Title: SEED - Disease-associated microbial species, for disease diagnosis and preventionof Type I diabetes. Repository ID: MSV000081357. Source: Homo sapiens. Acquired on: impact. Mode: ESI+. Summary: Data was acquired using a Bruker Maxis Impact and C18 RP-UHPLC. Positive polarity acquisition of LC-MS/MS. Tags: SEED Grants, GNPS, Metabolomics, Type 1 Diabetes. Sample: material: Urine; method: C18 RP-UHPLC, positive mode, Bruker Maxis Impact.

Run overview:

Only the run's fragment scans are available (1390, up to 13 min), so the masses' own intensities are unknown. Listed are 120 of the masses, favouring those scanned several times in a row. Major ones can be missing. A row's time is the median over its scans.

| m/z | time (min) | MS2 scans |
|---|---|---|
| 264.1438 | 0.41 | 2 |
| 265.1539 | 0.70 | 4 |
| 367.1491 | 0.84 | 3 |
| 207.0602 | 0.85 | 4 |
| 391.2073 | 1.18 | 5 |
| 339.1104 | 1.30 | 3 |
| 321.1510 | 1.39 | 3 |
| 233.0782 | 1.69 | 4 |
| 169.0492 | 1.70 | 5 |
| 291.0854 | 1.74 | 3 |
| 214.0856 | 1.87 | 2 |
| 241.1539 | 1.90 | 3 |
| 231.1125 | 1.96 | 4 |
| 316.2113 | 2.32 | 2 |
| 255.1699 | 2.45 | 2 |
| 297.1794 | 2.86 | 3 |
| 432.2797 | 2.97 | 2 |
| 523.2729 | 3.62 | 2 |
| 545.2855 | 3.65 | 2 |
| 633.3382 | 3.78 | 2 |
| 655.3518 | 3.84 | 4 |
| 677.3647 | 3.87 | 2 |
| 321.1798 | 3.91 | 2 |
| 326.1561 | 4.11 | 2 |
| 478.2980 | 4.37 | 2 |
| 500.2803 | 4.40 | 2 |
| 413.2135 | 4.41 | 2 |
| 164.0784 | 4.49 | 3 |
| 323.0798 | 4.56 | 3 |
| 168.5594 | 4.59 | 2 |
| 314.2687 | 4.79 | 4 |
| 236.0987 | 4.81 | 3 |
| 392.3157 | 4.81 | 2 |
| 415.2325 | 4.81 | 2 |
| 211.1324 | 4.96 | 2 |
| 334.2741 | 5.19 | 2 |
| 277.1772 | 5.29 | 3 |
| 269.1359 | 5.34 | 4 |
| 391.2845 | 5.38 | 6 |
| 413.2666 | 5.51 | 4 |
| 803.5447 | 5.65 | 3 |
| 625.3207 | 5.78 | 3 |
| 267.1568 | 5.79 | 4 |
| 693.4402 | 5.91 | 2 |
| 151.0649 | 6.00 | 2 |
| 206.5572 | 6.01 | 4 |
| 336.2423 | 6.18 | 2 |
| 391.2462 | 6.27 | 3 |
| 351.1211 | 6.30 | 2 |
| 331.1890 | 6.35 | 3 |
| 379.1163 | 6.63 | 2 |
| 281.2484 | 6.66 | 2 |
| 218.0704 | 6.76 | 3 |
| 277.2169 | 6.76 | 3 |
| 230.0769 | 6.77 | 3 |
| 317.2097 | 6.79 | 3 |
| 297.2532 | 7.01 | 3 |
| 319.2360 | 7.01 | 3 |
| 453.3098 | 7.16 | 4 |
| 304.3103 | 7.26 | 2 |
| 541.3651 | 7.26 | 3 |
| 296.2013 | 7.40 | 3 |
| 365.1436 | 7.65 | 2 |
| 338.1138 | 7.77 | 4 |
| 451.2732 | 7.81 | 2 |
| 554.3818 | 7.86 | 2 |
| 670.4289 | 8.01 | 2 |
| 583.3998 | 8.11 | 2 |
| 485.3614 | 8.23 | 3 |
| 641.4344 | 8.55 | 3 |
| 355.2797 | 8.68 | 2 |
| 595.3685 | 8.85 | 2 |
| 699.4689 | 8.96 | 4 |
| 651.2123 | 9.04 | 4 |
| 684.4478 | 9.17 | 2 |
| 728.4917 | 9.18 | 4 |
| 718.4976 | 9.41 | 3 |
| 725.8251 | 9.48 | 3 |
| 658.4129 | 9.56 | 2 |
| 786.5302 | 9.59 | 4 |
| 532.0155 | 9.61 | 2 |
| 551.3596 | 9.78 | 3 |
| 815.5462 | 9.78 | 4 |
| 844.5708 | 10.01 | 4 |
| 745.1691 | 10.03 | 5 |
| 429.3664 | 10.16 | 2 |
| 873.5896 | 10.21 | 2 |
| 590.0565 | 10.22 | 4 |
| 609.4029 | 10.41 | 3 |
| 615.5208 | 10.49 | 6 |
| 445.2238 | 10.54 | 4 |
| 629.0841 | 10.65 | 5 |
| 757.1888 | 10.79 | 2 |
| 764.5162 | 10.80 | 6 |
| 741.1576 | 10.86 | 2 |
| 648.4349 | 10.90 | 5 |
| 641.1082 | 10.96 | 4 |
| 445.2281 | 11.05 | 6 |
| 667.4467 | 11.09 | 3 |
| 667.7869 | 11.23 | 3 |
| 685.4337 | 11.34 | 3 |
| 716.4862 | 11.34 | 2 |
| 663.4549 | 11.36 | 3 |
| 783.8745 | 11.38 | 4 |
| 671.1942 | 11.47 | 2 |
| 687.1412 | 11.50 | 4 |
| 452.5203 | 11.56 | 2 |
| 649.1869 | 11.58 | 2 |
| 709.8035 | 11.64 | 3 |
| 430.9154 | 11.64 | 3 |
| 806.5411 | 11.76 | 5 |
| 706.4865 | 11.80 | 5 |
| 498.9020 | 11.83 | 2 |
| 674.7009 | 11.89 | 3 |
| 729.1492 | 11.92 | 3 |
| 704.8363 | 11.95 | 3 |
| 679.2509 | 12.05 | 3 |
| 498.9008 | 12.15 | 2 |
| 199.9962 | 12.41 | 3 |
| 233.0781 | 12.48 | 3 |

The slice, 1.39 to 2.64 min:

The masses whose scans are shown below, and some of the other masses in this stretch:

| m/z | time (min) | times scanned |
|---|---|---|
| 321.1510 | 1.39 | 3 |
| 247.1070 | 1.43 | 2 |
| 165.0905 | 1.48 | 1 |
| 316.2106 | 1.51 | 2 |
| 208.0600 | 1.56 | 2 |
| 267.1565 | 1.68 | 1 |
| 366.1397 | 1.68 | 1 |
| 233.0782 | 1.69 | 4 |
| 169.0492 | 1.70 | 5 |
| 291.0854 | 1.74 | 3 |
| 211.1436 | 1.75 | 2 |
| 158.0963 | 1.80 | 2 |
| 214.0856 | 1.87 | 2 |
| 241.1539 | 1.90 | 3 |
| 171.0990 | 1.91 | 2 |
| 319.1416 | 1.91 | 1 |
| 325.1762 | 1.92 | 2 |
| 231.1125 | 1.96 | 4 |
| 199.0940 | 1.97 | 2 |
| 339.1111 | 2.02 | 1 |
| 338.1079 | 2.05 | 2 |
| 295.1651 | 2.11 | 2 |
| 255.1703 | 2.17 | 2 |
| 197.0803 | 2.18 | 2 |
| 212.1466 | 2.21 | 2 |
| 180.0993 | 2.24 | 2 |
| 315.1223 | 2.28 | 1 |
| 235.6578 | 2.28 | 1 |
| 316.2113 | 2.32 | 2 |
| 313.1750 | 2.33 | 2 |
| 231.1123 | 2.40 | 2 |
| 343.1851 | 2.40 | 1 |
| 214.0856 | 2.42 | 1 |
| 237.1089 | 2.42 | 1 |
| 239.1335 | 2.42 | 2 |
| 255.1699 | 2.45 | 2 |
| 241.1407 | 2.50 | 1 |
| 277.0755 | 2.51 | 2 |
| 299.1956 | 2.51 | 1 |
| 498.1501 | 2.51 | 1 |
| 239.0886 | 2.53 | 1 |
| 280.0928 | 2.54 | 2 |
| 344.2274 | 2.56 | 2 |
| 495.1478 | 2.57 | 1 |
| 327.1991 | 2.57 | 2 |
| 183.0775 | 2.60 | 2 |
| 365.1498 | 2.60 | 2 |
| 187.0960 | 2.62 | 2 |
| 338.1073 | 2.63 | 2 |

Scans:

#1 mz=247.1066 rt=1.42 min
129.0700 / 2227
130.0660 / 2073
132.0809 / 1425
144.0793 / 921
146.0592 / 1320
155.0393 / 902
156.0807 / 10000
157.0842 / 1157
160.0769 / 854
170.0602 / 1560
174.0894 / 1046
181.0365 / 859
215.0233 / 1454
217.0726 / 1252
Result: C13H15N2O3+; most likely C13H14N2O3 as [M+H]+. No structure assigned.
Candidates for C13H14N2O3 [M+H]+, with the chance of each:
- 38% O=C(O)C1Cc2c([nH]c3ccccc23)C(CO)N1
- 4% 3-(2-acetyl-1H-indol-3-yl)-2-aminopropanoic acid, CC(=O)c1[nH]c2ccccc2c1CC(N)C(=O)O
- 3% 3-(3-acetylindol-3-yl)-2-aminopropanoic acid, CC(=O)C1(CC(N)C(=O)O)C=Nc2ccccc21
- 55% other

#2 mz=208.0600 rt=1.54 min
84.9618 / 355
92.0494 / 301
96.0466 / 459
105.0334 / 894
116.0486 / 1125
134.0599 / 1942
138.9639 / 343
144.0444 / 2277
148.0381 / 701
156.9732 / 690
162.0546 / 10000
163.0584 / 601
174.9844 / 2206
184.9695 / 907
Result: C10H10NO4+; most likely C10H9NO4 as [M+H]+. No structure assigned. Likely class: Indoles and derivatives.
Candidates for C10H9NO4 [M+H]+, with the chance of each:
- 14% 2-(7-hydroxy-2-oxo-1,3-dihydroindol-3-yl)acetic acid, O=C(O)CC1C(=O)Nc2c(O)cccc21
- 5% 2-(6-hydroxy-2-oxo-1,3-dihydroindol-3-yl)acetic acid, O=C(O)CC1C(=O)Nc2cc(O)ccc21
- 3% 2-(5-hydroxy-2-oxo-1,3-dihydroindol-3-yl)acetic acid, O=C(O)CC1C(=O)Nc2ccc(O)cc21 (in silico)
- 78% other

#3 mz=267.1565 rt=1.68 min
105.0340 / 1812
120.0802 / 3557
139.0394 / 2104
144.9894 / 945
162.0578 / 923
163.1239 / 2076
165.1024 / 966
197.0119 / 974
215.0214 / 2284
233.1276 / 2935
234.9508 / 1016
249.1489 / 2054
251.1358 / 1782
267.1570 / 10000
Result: Small ions: 120.0802 C8H10N+. Commonly read as 120.0802 (phenylalanine immonium), though other structures fit. No formula scored well. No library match.

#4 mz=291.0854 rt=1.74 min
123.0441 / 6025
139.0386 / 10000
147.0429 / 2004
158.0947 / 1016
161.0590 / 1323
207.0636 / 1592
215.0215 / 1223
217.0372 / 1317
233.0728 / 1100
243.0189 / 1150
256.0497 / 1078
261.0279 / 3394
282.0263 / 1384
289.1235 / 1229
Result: The ion is C15H15O6+. Likely class: Flavonoids.
Candidates for C15H14O6 [M+H]+, with the chance of each:
- 26% epicatechin, Oc1cc(O)c2c(c1)OC(c1ccc(O)c(O)c1)C(O)C2
- 5% 3`,4,4`,5,7-Pentahydroxyflavan, Oc1cc(O)c2c(c1)OC(c1ccc(O)c(O)c1)CC2O
- 69% other

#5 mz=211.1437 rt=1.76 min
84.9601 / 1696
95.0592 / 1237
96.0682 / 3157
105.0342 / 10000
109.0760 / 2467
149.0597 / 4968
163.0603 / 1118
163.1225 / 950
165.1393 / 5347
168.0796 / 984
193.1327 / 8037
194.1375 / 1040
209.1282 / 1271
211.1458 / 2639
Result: C11H19N2O2+; most likely C11H18N2O2 as [M+H]+. No structure assigned.
Candidates for C11H18N2O2 [M+H]+, with the chance of each:
- 14% 8-(1H-imidazol-2-yl)octanoic acid, O=C(O)CCCCCCCc1ncc[nH]1
- 7% 8-(1H-imidazol-5-yl)octanoic acid, O=C(O)CCCCCCCc1cnc[nH]1
- 4% 7-(1-methylimidazol-2-yl)heptanoic acid, Cn1ccnc1CCCCCCC(=O)O
- 75% other

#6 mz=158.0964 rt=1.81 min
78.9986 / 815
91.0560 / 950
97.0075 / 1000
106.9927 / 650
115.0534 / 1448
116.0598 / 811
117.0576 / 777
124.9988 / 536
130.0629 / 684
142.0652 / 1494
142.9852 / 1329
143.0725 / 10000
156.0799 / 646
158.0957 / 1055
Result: Tentative composition C11H12N+. Possibly formed in the source.

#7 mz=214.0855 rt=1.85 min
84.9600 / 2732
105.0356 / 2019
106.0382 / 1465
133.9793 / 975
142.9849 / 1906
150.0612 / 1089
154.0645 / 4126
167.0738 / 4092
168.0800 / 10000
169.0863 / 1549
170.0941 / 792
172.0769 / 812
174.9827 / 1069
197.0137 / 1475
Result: Losses from the precursor: CH2O2 to 168.0800, C2H4O2 to 154.0645. C13H12NO2+; most likely C13H11NO2 as [M+H]+. No structure assigned.

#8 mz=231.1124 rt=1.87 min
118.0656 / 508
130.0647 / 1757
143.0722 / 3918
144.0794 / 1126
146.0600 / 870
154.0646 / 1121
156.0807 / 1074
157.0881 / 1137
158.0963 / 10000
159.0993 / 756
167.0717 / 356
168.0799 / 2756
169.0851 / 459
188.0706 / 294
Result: C13H14N2O2, seen as [M+H]+. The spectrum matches Tetrahydroharman-3-carboxylic acid, CC1NC(C(=O)O)Cc2c1[nH]c1ccccc21 (MSI level 2). Regioisomers cannot be ruled out by MS2. (Alkaloids and derivatives > Harmala alkaloids)

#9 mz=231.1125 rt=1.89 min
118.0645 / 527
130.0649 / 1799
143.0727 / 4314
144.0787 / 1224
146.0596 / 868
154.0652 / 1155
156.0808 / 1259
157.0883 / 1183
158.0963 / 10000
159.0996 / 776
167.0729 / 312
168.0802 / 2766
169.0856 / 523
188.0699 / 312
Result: Marker ions: 130.0649 indolylmethyl (quinolinium). C13H14N2O2, seen as [M+H]+. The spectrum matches Tetrahydroharman-3-carboxylic acid, CC1NC(C(=O)O)Cc2c1[nH]c1ccccc21 (MSI level 2). (Harmala alkaloids)

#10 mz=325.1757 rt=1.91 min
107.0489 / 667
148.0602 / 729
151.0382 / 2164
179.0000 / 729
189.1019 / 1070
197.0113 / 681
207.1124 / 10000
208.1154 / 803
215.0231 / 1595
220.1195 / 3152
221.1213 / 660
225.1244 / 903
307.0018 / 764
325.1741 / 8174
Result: Peaks explained: 225.1244 C11H17N2O3+, 207.1124 C11H15N2O2+, 189.1019 C11H13N2O+, 151.0382 C8H7O3+, 148.0602 C5H10NO4+, 107.0489 C7H7O+. Tentative composition C16H25N2O5+.

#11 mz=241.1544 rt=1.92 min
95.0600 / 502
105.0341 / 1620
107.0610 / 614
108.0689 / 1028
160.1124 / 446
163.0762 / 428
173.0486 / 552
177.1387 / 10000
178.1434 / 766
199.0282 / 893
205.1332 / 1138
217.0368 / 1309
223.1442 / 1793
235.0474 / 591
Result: C12H21N2O3+ fits the precursor's mass; [M+H]+ of C12H20N2O3. Structure not assigned.

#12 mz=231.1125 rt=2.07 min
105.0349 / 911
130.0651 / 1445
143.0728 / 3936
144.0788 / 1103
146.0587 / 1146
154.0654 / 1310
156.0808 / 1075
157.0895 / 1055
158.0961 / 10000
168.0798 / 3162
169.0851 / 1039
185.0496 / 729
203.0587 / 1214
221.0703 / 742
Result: Formula C13H14N2O2, ion [M+H]+. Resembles Tetrahydroharman-3-carboxylic acid (CC1NC(C(=O)O)Cc2c1[nH]c1ccccc21) but not peak for peak; possibly an isomer. Belongs to Alkaloids and derivatives > Harmala alkaloids.

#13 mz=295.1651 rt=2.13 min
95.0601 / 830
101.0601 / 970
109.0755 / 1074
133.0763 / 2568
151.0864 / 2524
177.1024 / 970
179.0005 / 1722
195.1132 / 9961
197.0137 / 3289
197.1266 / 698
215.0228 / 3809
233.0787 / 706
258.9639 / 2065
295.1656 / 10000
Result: C15H23N2O4+; most likely C15H22N2O4 as [M+H]+. No structure assigned.

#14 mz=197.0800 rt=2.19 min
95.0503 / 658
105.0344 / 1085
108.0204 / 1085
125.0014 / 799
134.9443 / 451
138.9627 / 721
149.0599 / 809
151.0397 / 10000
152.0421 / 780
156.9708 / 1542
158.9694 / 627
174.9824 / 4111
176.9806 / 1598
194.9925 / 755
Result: Tentative composition C10H13O4+.
Candidates for C10H12O4 [M+H]+, with the chance of each:
- 29% Ethyl vanillate, CCOC(=O)c1ccc(O)c(OC)c1
- 71% other

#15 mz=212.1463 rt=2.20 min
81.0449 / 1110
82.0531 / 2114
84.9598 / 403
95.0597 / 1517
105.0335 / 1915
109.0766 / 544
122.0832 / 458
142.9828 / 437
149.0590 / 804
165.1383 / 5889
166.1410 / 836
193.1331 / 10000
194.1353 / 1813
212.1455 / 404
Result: C11H19N2O2+; most likely C11H18N2O2 as [M+H]+. No structure assigned. What was isolated is the M+1 isotope of that ion.

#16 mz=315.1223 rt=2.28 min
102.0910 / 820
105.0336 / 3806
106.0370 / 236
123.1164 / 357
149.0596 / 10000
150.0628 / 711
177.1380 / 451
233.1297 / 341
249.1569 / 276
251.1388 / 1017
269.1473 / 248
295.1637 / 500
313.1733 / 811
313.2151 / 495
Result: Tentatively Diethylene glycol dibenzoate, O=C(OCCOCCOC(=O)c1ccccc1)c1ccccc1 (C18H18O5, [M+H]+). Likely class: Benzene and substituted derivatives.
Candidates for C18H18O5 [M+H]+, with the chance of each:
- 63% Diethylene glycol dibenzoate, O=C(OCCOCCOC(=O)c1ccccc1)c1ccccc1
- 37% other

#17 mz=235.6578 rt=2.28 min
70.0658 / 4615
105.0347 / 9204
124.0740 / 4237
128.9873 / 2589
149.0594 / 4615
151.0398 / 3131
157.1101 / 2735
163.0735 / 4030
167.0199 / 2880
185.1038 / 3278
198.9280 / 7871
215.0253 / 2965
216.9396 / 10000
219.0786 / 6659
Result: No formula scored well. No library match.

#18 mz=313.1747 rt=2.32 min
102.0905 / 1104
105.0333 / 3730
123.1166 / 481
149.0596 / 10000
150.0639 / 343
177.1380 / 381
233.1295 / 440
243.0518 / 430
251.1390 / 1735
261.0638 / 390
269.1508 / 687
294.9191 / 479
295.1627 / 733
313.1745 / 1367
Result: Ranked ion formulas (unconfirmed): C15H25N2O5+ 0.84. The first would be C15H24N2O5 as [M+H]+. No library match.

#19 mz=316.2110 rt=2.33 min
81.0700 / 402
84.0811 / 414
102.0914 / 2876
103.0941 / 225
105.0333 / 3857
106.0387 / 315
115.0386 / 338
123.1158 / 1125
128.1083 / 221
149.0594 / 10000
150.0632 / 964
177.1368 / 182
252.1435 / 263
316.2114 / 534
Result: A weak lead: CAR 9:1;O, C16H29NO5, [M+H]+. A better scan would help confirm this.

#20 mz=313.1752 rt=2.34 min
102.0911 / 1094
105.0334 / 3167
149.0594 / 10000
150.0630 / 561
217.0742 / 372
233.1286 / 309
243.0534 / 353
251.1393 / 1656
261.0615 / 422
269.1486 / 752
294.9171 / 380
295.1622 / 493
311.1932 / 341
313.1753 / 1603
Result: Assigned product ions: 251.1393 C13H19N2O3+, 149.0594 C9H9O2+, 105.0334 C7H5O+. Best formula C15H24N2O5 as [M+H]+; not identified further.

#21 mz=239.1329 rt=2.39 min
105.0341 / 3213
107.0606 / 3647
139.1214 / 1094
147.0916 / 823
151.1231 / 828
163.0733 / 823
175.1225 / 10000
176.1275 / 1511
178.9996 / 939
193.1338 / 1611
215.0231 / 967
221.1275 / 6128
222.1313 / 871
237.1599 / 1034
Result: Small ions: 151.1231 C9H15N2+. No formula scored well. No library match.

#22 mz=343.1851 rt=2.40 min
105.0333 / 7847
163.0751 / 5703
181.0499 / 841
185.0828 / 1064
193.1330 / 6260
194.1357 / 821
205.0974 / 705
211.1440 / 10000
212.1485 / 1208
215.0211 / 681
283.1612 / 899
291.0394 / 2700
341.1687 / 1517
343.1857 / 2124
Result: Losses from the precursor: C5H8O4 to 211.1440. Ranked ion formulas (unconfirmed): C16H27N2O6+ 0.71. The first would be C16H26N2O6 as [M+H]+. Under C16H27N2O6+: fragments: 211.1440 C11H19N2O2+, 193.1330 C11H17N2O+, 181.0499 C9H9O4+, 163.0751 C10H11O2+, 105.0333 C7H5O+. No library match.

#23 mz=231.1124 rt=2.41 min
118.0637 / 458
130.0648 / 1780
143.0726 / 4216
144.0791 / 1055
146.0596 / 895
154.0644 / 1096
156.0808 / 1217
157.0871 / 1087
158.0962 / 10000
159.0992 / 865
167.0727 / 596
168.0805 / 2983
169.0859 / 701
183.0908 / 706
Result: Diagnostic: 130.0648 indolylmethyl (quinolinium). C13H14N2O2, seen as [M+H]+. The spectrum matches Tetrahydroharman-3-carboxylic acid, CC1NC(C(=O)O)Cc2c1[nH]c1ccccc21 (MSI level 2). Regioisomers cannot be ruled out by MS2. (Alkaloids and derivatives > Harmala alkaloids)

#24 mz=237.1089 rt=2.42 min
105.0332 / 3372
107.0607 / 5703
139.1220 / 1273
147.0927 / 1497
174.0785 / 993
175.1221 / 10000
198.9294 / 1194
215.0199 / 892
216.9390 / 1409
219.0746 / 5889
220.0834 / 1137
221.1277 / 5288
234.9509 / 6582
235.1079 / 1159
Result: No formula scored well. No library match.

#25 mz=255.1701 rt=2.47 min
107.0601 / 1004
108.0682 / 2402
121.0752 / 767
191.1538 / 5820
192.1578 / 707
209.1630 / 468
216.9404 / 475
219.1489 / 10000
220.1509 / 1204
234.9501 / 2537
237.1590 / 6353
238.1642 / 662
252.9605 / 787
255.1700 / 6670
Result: C13H23N2O3+; most likely C13H22N2O3 as [M+H]+. No structure assigned. Likely class: Hydroxy acids and derivatives.

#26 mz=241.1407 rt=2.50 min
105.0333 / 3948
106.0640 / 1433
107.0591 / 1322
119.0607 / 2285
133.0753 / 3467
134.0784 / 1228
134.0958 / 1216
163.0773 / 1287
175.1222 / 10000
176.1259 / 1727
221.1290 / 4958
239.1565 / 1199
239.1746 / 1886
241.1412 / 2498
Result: Small ions: 134.0958 C9H12N+, 133.0753 C8H9N2+. No formula scored well. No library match.

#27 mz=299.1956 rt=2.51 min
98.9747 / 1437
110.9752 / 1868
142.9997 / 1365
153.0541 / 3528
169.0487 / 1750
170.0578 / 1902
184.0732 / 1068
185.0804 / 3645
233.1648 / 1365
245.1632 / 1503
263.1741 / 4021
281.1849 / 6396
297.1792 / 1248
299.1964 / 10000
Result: Losses from the precursor: H2O to 281.1849, 2 H2O to 263.1741, 3 H2O to 245.1632. Ranked ion formulas (unconfirmed): C15H27N2O4+ 0.85. The first would be C15H26N2O4 as [M+H]+. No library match.

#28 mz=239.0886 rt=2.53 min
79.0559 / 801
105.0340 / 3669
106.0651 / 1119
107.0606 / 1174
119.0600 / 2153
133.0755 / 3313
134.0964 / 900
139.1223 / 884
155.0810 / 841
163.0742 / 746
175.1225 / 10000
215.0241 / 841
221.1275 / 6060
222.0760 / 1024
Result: Small ions: 134.0964 C9H12N+, 133.0755 C8H9N2+, 119.0600 C7H7N2+, 106.0651 C7H8N+. No formula scored well. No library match.

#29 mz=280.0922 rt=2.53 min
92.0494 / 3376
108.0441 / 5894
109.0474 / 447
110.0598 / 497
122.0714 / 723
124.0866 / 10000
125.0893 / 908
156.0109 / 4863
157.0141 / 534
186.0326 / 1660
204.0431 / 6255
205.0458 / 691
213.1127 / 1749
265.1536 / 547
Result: Small ions: 92.0494 C6H6N+. Ranked ion formulas (unconfirmed): C8H20NNaO6P+ 0.16. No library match.

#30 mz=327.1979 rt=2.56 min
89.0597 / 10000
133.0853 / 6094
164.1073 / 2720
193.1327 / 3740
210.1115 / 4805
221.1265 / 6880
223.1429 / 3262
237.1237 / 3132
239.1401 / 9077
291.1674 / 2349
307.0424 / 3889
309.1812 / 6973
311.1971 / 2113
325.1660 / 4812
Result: Small ions: 89.0597 C4H9O2+. Commonly read as 89.0597 (polyethylene glycol unit), though other structures fit. No formula scored well. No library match.

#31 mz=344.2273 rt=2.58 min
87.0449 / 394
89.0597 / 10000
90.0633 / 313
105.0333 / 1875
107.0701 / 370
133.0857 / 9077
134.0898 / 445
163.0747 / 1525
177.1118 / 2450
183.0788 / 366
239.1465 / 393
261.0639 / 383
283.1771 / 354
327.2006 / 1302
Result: Assigned ions: 133.0857 C6H13O3+, 89.0597 C4H9O2+. Best structure, with high confidence: heptaethylene glycol, OCCOCCOCCOCCOCCOCCOCCO (C14H30O8, [M+NH4]+). Likely class: Organooxygen compounds.
Candidates for C14H30O8 [M+NH4]+, with the chance of each:
- 93% heptaethylene glycol, OCCOCCOCCOCCOCCOCCOCCO
- 7% other

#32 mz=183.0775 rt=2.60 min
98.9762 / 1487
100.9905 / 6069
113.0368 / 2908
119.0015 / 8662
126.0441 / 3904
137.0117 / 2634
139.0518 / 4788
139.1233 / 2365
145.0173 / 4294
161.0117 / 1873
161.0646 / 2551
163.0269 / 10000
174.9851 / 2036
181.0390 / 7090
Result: No formula scored well. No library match.

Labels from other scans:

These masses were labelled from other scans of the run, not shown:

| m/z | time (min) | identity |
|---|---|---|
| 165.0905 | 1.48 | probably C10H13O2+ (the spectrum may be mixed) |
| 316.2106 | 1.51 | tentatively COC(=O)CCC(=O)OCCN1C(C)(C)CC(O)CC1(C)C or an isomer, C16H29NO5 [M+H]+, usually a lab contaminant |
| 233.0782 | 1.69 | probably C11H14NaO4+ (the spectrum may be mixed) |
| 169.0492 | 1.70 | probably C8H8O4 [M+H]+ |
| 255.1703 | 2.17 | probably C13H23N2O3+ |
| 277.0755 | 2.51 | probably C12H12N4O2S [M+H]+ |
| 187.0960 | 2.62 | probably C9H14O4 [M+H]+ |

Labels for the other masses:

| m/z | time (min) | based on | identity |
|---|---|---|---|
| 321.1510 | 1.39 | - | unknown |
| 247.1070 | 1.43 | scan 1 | probably C13H14N2O3 [M+H]+ |
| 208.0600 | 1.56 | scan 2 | probably C10H9NO4 [M+H]+ |
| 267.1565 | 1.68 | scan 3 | unknown |
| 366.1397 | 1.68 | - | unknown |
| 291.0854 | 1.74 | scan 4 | C15H15O6+ |
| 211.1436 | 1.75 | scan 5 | probably C11H18N2O2 [M+H]+ |
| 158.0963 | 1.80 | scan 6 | tentatively C11H12N+ |
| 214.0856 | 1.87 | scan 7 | probably C13H11NO2 [M+H]+ |
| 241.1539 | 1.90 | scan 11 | probably C12H20N2O3 [M+H]+ |
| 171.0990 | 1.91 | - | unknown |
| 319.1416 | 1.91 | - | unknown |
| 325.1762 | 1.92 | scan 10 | tentatively C16H25N2O5+ |
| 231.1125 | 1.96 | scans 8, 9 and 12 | putatively Tetrahydroharman-3-carboxylic acid, C13H14N2O2 [M+H]+ |
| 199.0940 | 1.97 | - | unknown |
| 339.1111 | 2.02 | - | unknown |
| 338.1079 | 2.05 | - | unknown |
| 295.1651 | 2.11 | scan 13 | probably C15H22N2O4 [M+H]+ |
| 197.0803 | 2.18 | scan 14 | tentatively C10H13O4+ |
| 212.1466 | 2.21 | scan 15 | perhaps an isotope peak of C11H19N2O2+ |
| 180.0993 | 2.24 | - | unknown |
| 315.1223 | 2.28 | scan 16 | tentatively Diethylene glycol dibenzoate, C18H18O5 [M+H]+, usually a lab contaminant |
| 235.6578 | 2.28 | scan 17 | unknown |
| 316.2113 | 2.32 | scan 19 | tentatively CAR 9:1;O, C16H29NO5 [M+H]+ |
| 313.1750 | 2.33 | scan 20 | probably C15H24N2O5 [M+H]+ |
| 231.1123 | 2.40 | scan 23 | putatively Tetrahydroharman-3-carboxylic acid, C13H14N2O2 [M+H]+ |
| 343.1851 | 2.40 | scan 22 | unknown |
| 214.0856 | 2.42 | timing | probably [M+H-NH3]+ of the molecule that gives 231.1123 (putatively Tetrahydroharman-3-carboxylic acid) |
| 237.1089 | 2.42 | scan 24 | unknown |
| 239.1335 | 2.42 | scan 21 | unknown |
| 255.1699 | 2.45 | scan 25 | probably C13H22N2O3 [M+H]+ |
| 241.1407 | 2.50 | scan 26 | unknown |
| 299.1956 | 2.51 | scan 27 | unknown |
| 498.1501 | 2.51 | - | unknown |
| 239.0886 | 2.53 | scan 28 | unknown |
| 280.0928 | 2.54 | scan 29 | unknown |
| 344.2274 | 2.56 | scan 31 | heptaethylene glycol, C14H30O8 [M+NH4]+, usually a lab contaminant |
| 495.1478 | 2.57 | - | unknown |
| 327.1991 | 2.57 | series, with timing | probably [M+H]+ of the molecule that gives 344.2274 (heptaethylene glycol), usually a lab contaminant |
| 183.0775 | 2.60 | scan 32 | unknown |
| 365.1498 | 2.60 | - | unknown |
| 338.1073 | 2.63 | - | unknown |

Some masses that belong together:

- At 2.40 min, 2 masses probably come from one molecule, putatively Tetrahydroharman-3-carboxylic acid (C13H14N2O2): 231.1123 [M+H]+ and 214.0856 [M+H-NH3]+.
- At 2.56 min, 2 masses probably come from one molecule, heptaethylene glycol (C14H30O8), usually a lab contaminant: 344.2274 [M+NH4]+ and 327.1991 [M+H]+.